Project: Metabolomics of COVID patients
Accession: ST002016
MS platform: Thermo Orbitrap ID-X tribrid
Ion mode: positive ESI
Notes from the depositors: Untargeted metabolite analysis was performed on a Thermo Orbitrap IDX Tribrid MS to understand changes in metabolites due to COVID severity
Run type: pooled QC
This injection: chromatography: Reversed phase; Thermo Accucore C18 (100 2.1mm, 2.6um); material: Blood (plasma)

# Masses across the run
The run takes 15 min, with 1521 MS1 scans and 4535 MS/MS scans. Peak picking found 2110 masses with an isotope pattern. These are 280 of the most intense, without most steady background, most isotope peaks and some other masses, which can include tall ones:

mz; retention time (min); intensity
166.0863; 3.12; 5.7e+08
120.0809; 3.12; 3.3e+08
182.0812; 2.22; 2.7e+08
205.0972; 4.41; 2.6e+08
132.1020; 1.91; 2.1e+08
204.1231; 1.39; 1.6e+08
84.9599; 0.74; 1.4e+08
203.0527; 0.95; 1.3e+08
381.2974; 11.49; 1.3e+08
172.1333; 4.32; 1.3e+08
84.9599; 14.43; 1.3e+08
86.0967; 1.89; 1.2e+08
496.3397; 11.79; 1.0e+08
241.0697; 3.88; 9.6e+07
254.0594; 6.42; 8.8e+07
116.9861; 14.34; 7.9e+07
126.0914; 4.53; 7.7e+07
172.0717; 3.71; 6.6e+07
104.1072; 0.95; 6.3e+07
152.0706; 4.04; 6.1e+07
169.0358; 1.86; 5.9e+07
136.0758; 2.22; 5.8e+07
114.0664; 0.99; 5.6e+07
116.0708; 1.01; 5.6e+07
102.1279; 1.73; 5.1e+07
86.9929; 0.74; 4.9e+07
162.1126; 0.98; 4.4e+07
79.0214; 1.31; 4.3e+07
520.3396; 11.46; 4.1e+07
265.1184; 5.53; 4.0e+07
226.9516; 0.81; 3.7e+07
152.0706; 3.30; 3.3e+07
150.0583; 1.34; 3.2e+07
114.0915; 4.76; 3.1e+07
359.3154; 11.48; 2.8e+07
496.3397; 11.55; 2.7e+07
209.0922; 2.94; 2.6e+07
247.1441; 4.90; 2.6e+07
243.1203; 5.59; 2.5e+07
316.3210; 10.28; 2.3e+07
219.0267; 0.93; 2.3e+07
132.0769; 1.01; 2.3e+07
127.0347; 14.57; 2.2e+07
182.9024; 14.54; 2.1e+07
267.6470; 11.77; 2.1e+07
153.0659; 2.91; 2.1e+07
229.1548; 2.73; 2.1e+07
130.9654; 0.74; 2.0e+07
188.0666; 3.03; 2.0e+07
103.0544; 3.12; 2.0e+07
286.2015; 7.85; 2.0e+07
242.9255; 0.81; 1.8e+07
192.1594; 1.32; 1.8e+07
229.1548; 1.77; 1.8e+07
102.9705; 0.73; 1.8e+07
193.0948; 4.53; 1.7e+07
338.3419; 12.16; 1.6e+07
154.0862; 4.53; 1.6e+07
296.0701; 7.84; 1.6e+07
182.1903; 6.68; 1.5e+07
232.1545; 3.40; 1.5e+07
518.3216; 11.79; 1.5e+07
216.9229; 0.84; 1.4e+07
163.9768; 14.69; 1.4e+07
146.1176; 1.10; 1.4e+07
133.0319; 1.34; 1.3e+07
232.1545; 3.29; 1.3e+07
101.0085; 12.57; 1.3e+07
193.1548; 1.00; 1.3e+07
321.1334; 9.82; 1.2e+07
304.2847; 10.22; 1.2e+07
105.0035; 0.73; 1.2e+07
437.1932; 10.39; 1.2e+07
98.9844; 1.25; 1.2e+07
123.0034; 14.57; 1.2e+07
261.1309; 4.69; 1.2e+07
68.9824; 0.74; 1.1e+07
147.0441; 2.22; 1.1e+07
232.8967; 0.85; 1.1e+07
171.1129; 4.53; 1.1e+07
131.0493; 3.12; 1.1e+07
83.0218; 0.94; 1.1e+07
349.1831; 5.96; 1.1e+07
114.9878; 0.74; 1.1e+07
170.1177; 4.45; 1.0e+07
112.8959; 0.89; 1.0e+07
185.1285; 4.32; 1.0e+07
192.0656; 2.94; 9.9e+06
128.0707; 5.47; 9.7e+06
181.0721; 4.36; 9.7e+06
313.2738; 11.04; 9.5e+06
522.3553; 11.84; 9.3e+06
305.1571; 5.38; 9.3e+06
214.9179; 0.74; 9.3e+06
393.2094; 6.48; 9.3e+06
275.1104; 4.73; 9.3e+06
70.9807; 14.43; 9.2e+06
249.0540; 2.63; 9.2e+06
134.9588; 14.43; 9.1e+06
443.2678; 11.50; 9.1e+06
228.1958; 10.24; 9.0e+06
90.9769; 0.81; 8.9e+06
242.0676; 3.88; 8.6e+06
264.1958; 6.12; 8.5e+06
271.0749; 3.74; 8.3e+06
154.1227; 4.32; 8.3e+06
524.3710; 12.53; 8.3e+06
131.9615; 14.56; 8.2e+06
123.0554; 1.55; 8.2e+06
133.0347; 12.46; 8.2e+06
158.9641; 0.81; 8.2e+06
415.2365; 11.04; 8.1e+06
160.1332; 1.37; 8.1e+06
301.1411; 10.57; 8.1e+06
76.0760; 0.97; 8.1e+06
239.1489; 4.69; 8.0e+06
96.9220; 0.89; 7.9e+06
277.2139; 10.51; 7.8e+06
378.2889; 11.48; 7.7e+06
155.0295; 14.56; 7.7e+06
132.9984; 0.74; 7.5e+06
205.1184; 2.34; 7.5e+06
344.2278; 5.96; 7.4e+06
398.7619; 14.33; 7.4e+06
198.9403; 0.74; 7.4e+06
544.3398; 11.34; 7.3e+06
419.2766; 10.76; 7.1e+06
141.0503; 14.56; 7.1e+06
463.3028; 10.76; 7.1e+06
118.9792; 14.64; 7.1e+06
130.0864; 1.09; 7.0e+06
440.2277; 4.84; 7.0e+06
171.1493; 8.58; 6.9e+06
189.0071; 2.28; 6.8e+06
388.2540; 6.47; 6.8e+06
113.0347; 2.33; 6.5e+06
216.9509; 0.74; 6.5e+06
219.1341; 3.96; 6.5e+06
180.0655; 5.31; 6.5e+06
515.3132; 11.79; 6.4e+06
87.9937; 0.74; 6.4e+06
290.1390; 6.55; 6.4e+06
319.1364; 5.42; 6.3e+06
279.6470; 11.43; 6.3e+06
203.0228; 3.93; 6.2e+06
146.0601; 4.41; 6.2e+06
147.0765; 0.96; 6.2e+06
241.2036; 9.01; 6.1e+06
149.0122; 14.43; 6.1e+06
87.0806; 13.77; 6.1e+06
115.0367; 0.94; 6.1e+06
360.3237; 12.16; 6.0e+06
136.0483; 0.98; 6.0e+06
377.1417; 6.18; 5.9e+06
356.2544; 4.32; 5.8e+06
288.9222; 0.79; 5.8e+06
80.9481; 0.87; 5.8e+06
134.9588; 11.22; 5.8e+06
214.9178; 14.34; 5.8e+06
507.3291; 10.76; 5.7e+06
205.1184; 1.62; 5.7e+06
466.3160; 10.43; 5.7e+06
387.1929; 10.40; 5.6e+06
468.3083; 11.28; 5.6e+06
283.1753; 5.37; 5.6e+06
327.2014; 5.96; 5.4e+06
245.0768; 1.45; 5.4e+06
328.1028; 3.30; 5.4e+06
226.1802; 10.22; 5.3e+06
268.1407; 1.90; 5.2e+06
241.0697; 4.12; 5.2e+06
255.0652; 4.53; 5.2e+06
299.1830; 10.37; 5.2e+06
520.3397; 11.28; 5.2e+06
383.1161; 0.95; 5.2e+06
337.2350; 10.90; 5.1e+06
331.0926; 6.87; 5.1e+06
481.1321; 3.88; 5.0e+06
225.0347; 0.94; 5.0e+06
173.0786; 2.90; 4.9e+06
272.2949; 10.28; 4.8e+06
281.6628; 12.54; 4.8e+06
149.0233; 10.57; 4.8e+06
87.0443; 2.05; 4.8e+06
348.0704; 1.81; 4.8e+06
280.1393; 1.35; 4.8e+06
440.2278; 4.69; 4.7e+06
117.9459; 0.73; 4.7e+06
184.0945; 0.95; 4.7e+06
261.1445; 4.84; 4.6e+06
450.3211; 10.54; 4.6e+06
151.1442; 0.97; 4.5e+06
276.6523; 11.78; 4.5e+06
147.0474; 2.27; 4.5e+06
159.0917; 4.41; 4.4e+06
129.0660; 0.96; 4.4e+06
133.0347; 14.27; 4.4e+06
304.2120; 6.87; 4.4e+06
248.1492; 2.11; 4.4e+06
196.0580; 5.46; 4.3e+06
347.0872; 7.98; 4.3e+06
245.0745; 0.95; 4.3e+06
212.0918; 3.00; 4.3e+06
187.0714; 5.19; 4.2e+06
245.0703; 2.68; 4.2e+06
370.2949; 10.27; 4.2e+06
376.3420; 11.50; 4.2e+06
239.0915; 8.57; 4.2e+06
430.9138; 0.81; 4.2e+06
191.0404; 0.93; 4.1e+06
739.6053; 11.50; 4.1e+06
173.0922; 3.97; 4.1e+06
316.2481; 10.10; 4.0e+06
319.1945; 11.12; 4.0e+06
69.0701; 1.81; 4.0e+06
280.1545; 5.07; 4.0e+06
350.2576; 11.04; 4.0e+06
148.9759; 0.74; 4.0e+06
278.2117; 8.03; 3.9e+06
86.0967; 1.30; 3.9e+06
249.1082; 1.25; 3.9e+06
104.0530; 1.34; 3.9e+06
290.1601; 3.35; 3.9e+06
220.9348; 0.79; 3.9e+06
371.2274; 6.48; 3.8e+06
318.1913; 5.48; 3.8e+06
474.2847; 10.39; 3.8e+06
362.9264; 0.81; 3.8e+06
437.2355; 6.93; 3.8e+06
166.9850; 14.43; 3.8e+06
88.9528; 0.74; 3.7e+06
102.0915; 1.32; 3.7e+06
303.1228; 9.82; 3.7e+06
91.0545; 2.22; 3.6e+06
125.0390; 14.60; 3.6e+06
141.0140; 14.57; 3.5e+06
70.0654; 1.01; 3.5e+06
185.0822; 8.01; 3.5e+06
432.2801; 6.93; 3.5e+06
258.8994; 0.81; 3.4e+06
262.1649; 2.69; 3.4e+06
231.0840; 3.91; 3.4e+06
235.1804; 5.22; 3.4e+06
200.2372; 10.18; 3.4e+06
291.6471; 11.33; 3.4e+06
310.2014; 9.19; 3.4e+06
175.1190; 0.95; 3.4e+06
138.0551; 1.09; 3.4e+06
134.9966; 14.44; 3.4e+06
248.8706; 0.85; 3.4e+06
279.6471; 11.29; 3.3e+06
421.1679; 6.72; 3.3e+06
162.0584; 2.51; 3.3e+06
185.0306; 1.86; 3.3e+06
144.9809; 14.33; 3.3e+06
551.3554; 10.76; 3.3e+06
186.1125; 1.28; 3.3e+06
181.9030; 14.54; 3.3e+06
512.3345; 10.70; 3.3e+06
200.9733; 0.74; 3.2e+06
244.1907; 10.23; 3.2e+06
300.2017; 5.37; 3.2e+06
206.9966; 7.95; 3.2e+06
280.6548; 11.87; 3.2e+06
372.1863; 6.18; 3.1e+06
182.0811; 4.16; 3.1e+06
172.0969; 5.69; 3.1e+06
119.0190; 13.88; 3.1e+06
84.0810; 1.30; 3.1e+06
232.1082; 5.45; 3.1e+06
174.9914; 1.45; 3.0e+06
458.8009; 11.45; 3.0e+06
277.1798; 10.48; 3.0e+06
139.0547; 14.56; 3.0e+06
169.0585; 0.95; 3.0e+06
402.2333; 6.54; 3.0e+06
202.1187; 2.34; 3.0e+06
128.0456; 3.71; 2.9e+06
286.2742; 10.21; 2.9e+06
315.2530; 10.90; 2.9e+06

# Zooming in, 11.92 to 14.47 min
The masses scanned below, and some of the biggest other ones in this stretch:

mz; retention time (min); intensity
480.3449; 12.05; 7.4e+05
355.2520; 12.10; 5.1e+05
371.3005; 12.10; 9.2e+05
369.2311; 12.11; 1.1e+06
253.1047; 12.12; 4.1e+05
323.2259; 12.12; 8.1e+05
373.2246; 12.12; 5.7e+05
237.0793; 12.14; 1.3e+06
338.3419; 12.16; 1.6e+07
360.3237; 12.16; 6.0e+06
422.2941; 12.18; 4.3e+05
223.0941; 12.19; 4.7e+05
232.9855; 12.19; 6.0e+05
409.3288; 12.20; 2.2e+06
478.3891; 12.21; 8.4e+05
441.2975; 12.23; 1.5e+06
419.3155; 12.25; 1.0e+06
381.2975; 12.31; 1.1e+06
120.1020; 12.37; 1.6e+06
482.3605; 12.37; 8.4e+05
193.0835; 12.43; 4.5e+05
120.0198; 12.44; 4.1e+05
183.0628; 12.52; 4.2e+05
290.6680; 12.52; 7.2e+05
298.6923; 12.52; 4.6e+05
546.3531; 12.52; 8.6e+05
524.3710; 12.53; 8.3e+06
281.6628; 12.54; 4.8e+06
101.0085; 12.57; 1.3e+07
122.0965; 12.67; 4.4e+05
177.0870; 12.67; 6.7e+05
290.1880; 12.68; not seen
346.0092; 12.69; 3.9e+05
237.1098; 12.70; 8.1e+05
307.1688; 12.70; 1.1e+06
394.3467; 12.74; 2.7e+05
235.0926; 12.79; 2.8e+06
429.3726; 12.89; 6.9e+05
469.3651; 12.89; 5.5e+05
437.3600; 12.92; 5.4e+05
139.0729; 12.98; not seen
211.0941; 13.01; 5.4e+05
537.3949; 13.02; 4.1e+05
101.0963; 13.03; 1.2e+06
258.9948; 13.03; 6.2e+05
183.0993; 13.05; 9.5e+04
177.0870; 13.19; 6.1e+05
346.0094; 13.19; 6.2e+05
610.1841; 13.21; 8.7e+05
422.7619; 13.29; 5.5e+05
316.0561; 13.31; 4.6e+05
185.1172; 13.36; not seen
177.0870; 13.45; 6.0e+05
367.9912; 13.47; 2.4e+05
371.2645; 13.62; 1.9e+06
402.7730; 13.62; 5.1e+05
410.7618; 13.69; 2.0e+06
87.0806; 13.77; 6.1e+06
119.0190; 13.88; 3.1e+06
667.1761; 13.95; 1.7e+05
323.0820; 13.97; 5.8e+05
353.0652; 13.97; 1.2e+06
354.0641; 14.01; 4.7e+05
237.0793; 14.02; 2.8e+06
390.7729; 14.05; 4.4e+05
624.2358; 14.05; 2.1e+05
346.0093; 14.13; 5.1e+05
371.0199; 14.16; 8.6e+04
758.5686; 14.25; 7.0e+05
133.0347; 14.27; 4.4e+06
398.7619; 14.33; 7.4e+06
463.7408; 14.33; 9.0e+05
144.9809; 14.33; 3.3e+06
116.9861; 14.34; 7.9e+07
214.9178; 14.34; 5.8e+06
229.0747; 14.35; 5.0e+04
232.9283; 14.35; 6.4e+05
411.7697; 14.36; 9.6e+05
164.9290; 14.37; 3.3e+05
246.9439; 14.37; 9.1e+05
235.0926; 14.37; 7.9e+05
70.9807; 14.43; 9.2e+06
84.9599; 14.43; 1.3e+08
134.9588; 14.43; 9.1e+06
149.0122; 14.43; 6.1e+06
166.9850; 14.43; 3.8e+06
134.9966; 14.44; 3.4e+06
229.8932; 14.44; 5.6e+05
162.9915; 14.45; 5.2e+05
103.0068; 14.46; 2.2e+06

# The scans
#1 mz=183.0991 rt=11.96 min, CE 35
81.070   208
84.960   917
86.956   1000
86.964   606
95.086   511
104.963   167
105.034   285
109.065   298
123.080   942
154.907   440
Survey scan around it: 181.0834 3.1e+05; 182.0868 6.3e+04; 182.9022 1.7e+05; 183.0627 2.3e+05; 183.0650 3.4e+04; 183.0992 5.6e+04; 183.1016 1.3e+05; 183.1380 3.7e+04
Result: Fragments with one fitting formula: 109.065 C7H9O+. The spectrum may be mixed.

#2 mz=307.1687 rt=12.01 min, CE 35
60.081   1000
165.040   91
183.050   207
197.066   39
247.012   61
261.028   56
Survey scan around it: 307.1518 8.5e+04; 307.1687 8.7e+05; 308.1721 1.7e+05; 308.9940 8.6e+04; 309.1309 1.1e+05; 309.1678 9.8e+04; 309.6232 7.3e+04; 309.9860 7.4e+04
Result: Fragments with one fitting formula: 60.081 C3H10N+. Candidate ion formulas, none certain: C13H27N2O4S+, score 0.09.

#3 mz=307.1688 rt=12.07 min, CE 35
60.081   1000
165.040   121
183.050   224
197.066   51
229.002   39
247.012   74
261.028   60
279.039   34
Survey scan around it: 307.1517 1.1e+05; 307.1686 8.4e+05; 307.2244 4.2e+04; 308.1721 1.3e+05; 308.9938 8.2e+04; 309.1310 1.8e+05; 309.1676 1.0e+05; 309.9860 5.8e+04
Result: Fragments with one fitting formula: 60.081 C3H10N+. Candidate ion formulas, none certain: C13H27N2O4S+, score 0.08.

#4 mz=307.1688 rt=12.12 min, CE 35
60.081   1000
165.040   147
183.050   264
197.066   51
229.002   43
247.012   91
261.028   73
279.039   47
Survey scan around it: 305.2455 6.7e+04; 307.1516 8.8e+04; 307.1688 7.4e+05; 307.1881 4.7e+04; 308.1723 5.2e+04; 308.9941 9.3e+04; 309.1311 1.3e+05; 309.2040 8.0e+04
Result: Fragments with one fitting formula: 60.081 C3H10N+. Candidate ion formulas, none certain: C13H27N2O4S+, score 0.09.

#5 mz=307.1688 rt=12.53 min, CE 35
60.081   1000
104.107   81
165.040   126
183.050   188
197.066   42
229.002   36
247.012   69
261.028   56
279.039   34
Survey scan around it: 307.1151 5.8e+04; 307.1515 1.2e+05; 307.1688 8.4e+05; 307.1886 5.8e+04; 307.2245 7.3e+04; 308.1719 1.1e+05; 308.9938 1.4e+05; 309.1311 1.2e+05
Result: Fragments with one fitting formula: 104.107 C5H14NO+, 60.081 C3H10N+. Candidate ion formulas, none certain: C13H27N2O4S+, score 0.25.

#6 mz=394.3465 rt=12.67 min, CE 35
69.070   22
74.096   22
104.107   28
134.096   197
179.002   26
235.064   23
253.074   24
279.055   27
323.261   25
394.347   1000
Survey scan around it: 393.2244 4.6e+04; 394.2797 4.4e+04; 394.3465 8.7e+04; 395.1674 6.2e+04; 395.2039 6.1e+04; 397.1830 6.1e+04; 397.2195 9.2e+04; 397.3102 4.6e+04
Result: Likely formula C28H43N ([M+H]+, ion C28H44N+). A better scan would help confirm this.

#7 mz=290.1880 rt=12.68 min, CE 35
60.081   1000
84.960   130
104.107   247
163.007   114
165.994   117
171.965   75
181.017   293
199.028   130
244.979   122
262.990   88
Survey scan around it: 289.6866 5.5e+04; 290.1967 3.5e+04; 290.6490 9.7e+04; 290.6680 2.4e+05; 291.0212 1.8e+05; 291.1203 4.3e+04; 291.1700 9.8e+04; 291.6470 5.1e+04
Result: Fragments with one fitting formula: 104.107 C5H14NO+, 60.081 C3H10N+. Candidate ion formulas, none certain: C14H29NO3P+, score 0.13.

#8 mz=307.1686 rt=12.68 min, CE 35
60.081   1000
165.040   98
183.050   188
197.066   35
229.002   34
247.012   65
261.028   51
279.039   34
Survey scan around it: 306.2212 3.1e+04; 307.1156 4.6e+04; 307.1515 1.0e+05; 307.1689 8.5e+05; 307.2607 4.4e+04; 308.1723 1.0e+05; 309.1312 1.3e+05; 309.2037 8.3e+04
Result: Fragments with one fitting formula: 60.081 C3H10N+. Candidate ion formulas, none certain: C13H27N2O4S+, score 0.15.

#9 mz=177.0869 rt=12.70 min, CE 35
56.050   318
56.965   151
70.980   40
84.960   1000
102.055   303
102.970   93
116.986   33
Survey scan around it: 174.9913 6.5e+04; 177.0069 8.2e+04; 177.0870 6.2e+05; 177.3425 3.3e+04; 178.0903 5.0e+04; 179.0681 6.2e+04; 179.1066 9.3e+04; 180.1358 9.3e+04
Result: Precursor loses C2H5NO2 to 102.055. The ion is C6H13N2O4+. Much of the strong signal is not assigned to this ion.

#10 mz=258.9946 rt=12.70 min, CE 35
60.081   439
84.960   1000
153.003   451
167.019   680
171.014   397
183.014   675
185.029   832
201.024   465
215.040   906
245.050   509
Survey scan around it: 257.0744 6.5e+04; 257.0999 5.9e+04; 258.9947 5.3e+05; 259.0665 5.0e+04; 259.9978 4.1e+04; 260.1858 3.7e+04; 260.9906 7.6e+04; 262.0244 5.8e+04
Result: Unknown.

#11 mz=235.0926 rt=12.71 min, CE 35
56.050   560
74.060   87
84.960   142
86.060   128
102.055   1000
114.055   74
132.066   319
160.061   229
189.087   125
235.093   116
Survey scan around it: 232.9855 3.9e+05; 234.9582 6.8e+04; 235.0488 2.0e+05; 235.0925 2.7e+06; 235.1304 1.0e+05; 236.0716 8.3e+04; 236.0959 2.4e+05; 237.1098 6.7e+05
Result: Precursor loses CH2O2 to 189.087, C2H5NO2 to 160.061. [M+H]+ of C8H14N2O6; best candidate, uncertain: Ethylenediaminetriacetic acid, O=C(O)CNCCN(CC(=O)O)CC(=O)O.
Structure candidates for C8H14N2O6 [M+H]+, most likely first: Ethylenediaminetriacetic acid, O=C(O)CNCCN(CC(=O)O)CC(=O)O (0.70); something else (0.30)

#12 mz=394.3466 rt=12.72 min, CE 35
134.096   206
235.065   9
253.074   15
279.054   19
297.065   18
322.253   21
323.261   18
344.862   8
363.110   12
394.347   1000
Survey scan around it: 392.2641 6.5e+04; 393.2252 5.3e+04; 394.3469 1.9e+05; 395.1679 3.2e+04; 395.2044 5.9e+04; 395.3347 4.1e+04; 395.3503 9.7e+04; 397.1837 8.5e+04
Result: Likely DODPA, CC(C)(C)CC(C)(C)c1ccc(Nc2ccc(C(C)(C)CC(C)(C)C)cc2)cc1 (C28H43N, [M+H]+). A better scan would help confirm this.
Structure candidates for C28H43N [M+H]+, most likely first: DODPA, CC(C)(C)CC(C)(C)c1ccc(Nc2ccc(C(C)(C)CC(C)(C)C)cc2)cc1 (0.74); something else (0.26)

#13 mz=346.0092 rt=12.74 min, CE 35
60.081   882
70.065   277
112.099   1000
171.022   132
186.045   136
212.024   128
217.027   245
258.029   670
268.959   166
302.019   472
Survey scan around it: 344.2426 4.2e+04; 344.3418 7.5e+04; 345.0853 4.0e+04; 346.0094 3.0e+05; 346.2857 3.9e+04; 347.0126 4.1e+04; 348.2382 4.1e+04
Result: Reads as iron adduct ion (FeC10H14N2O8+).

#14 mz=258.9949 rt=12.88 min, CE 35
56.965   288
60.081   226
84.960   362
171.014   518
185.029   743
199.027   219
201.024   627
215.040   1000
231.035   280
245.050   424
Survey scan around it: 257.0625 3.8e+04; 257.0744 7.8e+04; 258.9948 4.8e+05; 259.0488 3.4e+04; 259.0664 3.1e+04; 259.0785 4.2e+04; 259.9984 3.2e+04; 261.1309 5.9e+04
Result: No confident match or formula.

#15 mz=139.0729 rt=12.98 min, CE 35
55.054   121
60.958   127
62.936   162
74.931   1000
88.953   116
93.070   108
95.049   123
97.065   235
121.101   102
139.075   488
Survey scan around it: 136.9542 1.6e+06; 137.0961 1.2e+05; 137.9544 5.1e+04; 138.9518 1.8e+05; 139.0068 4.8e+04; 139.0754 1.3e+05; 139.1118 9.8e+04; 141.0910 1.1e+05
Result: Fragments with one fitting formula: 97.065 C6H9O+, 95.049 C6H7O+, 55.054 C4H7+. The spectrum may be mixed.

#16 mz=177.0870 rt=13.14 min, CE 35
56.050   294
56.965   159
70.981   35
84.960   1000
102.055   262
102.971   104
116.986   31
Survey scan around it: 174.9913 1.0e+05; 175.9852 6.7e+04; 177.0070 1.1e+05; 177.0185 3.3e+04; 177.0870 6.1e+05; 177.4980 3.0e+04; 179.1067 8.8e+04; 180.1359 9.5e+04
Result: Precursor loses C2H5NO2 to 102.055. The ion is C6H13N2O4+. Much of the strong signal is not assigned to this ion.

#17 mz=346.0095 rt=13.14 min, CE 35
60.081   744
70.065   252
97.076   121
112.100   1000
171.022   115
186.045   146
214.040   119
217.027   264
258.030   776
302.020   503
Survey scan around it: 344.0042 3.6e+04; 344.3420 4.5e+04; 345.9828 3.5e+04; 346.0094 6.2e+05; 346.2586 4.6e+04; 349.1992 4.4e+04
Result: Reads as iron adduct ion (FeC10H14N2O8+).

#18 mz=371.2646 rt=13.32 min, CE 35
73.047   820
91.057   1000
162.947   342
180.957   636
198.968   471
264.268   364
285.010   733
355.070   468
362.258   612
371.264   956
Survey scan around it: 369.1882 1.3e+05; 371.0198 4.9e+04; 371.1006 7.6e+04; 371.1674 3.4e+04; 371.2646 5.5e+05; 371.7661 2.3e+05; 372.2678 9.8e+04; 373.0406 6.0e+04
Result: Unassigned.

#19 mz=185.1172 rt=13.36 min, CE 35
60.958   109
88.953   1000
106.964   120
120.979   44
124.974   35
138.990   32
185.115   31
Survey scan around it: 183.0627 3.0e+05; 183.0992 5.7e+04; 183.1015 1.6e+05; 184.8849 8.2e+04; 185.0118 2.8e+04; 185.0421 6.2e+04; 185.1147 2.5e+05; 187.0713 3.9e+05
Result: Best ion formula, uncertain: C10H17O3+. This spectrum alone may not be enough to confirm it. Much of the strong signal is not assigned to this ion.

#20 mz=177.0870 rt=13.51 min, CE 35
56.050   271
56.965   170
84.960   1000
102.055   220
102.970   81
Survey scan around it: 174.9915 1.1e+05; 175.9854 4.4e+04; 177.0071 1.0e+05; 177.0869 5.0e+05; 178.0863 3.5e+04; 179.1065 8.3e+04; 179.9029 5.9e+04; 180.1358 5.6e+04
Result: Precursor loses C2H5NO2 to 102.055. The ion is C6H13N2O4+. Much of the strong signal is not assigned to this ion.

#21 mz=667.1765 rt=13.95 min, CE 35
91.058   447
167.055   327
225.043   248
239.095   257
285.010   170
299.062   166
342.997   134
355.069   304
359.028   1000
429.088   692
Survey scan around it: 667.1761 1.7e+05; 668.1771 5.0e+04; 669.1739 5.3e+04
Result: Likely siloxane background ion.

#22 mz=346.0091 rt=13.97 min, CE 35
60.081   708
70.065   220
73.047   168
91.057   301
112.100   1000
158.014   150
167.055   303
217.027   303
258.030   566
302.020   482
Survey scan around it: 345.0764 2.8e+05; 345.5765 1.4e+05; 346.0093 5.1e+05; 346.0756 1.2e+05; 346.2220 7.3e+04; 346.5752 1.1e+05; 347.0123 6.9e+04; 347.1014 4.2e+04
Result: Reads as iron adduct ion (FeC10H14N2O8+).

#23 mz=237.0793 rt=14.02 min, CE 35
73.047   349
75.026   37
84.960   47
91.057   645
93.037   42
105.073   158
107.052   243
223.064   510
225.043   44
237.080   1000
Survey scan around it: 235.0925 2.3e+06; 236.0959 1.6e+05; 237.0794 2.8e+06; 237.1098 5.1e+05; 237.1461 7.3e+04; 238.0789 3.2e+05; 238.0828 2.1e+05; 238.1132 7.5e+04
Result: Likely siloxane background ion.

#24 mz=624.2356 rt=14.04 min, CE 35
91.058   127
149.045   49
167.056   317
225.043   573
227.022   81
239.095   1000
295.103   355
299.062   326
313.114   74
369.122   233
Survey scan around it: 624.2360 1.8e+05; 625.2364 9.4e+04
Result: Likely siloxane background ion.

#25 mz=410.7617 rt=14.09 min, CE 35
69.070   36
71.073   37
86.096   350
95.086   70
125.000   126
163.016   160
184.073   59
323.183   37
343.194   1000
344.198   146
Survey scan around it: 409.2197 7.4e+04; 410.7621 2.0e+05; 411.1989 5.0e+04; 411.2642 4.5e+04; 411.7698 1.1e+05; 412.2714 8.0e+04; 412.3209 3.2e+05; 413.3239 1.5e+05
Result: Fragments with one fitting formula: 95.086 C7H11+, 86.096 C5H12N+.

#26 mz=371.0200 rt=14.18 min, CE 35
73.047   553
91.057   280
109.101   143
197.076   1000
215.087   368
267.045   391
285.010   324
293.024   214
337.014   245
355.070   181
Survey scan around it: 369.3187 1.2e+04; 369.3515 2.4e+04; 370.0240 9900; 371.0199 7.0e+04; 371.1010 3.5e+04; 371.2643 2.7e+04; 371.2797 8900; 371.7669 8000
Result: Fragments with one fitting formula: 109.101 C8H13+. The spectrum may be mixed.

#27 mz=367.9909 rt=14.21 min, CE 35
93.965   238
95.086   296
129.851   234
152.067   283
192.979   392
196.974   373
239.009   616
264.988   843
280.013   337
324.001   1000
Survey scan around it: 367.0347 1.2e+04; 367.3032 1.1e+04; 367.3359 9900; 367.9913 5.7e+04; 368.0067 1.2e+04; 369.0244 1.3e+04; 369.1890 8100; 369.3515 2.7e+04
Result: Reads as iron adduct ion (FeC9H14NO11+). A better scan would help confirm this.

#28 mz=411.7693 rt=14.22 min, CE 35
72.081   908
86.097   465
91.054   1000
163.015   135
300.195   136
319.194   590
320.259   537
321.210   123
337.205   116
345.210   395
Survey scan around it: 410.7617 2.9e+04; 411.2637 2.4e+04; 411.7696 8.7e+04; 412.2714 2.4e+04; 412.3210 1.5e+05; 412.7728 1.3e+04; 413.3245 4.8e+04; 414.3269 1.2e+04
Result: Fragments with one fitting formula: 91.054 C7H7+, 86.097 C5H12N+, 72.081 C4H10N+. The spectrum may be mixed.

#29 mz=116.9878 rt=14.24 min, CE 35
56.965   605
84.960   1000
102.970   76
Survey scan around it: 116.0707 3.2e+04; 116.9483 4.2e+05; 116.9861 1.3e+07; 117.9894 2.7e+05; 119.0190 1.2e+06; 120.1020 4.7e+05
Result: Likely inorganic or metal-containing ion.

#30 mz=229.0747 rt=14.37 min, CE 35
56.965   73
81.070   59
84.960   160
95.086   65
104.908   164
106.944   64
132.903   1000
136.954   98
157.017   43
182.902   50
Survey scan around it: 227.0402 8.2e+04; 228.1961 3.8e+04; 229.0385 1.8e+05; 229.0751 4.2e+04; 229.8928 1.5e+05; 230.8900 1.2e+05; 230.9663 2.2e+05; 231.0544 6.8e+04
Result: Fragments with one fitting formula: 95.086 C7H11+, 81.070 C6H9+. The spectrum may be mixed.

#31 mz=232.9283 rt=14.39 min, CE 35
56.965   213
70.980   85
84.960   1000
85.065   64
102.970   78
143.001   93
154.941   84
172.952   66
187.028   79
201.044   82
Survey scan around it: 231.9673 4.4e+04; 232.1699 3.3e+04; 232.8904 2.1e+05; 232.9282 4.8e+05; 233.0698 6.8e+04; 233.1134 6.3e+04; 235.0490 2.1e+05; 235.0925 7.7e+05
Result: No annotation.

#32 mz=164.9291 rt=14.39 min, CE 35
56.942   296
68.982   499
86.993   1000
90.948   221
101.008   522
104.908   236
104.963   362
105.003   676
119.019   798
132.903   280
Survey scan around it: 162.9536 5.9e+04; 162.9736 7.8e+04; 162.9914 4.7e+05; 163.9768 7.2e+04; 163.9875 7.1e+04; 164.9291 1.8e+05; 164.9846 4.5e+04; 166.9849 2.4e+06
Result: Precursor loses CH4O to 132.903, C2H4O2 to 104.908.

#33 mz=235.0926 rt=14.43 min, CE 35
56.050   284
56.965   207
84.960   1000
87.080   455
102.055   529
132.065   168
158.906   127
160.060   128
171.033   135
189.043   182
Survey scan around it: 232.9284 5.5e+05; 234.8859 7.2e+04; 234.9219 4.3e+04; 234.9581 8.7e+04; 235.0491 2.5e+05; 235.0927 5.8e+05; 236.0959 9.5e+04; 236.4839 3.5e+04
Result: Precursor loses C2H5NO2 to 160.060. The ion is C8H15N2O6+. Much of the strong signal is not assigned to this ion.

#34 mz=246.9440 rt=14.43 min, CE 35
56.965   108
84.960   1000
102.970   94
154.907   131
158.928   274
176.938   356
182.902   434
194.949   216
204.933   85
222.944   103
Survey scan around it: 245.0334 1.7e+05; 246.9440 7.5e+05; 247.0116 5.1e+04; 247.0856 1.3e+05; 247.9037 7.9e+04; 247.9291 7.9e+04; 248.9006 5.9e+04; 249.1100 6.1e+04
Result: Likely inorganic or metal-containing ion.

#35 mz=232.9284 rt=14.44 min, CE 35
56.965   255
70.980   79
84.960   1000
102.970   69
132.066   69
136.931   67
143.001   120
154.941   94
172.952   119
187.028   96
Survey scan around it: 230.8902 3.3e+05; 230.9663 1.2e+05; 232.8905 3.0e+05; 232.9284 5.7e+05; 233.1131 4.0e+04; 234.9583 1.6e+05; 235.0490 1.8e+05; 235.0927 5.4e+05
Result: Unknown.

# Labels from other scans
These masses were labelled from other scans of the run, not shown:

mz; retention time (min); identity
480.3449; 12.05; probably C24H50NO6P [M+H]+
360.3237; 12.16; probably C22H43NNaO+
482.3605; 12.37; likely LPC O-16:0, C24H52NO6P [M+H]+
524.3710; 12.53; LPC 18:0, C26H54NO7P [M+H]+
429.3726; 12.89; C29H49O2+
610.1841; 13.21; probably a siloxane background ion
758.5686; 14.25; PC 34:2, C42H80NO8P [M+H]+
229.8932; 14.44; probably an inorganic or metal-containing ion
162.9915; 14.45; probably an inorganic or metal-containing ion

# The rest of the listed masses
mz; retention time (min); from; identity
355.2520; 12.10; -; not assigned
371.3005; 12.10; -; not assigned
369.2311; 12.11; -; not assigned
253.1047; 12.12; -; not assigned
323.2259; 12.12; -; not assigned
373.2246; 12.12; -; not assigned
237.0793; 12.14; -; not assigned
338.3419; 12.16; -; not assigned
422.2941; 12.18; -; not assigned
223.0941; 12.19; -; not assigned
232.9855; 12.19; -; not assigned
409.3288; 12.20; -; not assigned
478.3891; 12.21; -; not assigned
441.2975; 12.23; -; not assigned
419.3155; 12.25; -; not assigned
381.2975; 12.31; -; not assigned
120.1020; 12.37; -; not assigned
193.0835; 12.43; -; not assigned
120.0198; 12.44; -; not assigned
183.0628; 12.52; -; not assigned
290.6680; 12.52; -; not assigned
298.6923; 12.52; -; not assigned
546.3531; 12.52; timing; probably [M+Na]+ of the molecule that gives 524.3710 (LPC 18:0)
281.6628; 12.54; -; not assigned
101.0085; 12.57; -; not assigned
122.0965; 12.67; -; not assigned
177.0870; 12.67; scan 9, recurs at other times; probably C6H13N2O4+ (the spectrum may be mixed) (perhaps background, or a peak's tail)
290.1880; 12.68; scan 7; not assigned
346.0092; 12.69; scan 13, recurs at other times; probably an iron adduct ion (perhaps background, or a peak's tail)
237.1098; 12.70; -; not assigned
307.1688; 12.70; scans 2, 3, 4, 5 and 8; not assigned
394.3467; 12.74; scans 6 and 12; likely DODPA, C28H43N [M+H]+, usually a lab contaminant
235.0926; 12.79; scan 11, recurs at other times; tentatively Ethylenediaminetriacetic acid, C8H14N2O6 [M+H]+ (perhaps background, or a peak's tail)
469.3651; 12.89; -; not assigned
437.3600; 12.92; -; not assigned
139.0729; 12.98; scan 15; not assigned
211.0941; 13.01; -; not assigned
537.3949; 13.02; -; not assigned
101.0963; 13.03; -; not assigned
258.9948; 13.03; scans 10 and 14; not assigned
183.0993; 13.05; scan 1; not assigned
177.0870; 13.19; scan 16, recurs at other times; probably C6H13N2O4+ (the spectrum may be mixed) (perhaps background, or a peak's tail)
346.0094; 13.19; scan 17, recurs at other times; probably an iron adduct ion (perhaps background, or a peak's tail)
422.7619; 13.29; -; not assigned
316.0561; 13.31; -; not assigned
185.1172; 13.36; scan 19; tentatively C10H17O3+ (the spectrum may be mixed) (not in the survey scan, so doubtful)
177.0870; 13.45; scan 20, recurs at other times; probably C6H13N2O4+ (the spectrum may be mixed) (perhaps background, or a peak's tail)
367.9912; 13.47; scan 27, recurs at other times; probably an iron adduct ion (perhaps background, or a peak's tail)
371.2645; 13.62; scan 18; not assigned
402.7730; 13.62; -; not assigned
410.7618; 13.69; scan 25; not assigned
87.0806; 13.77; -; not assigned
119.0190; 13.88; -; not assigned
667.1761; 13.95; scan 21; probably a siloxane background ion
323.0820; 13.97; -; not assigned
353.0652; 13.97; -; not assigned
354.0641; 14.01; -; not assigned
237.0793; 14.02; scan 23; probably a siloxane background ion
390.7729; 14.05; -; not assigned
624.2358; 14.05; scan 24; probably a siloxane background ion
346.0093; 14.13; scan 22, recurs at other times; probably an iron adduct ion (perhaps background, or a peak's tail)
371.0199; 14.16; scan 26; not assigned
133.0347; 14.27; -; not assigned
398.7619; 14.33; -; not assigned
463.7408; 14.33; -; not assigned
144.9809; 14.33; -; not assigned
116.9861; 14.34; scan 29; probably an inorganic or metal-containing ion
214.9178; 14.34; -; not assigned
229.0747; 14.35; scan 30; not assigned
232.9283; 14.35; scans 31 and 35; not assigned
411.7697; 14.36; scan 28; not assigned
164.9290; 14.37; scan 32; not assigned
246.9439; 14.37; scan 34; probably an inorganic or metal-containing ion
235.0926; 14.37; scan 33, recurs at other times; probably C8H15N2O6+ (the spectrum may be mixed) (perhaps background, or a peak's tail)
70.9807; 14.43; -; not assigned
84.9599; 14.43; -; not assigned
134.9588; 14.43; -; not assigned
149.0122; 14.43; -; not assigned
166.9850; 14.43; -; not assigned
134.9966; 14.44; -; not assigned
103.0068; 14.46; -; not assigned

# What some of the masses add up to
- At 12.53 min, 2 masses probably come from one molecule, LPC 18:0 (C26H54NO7P): 524.3710 [M+H]+ and 546.3531 [M+Na]+.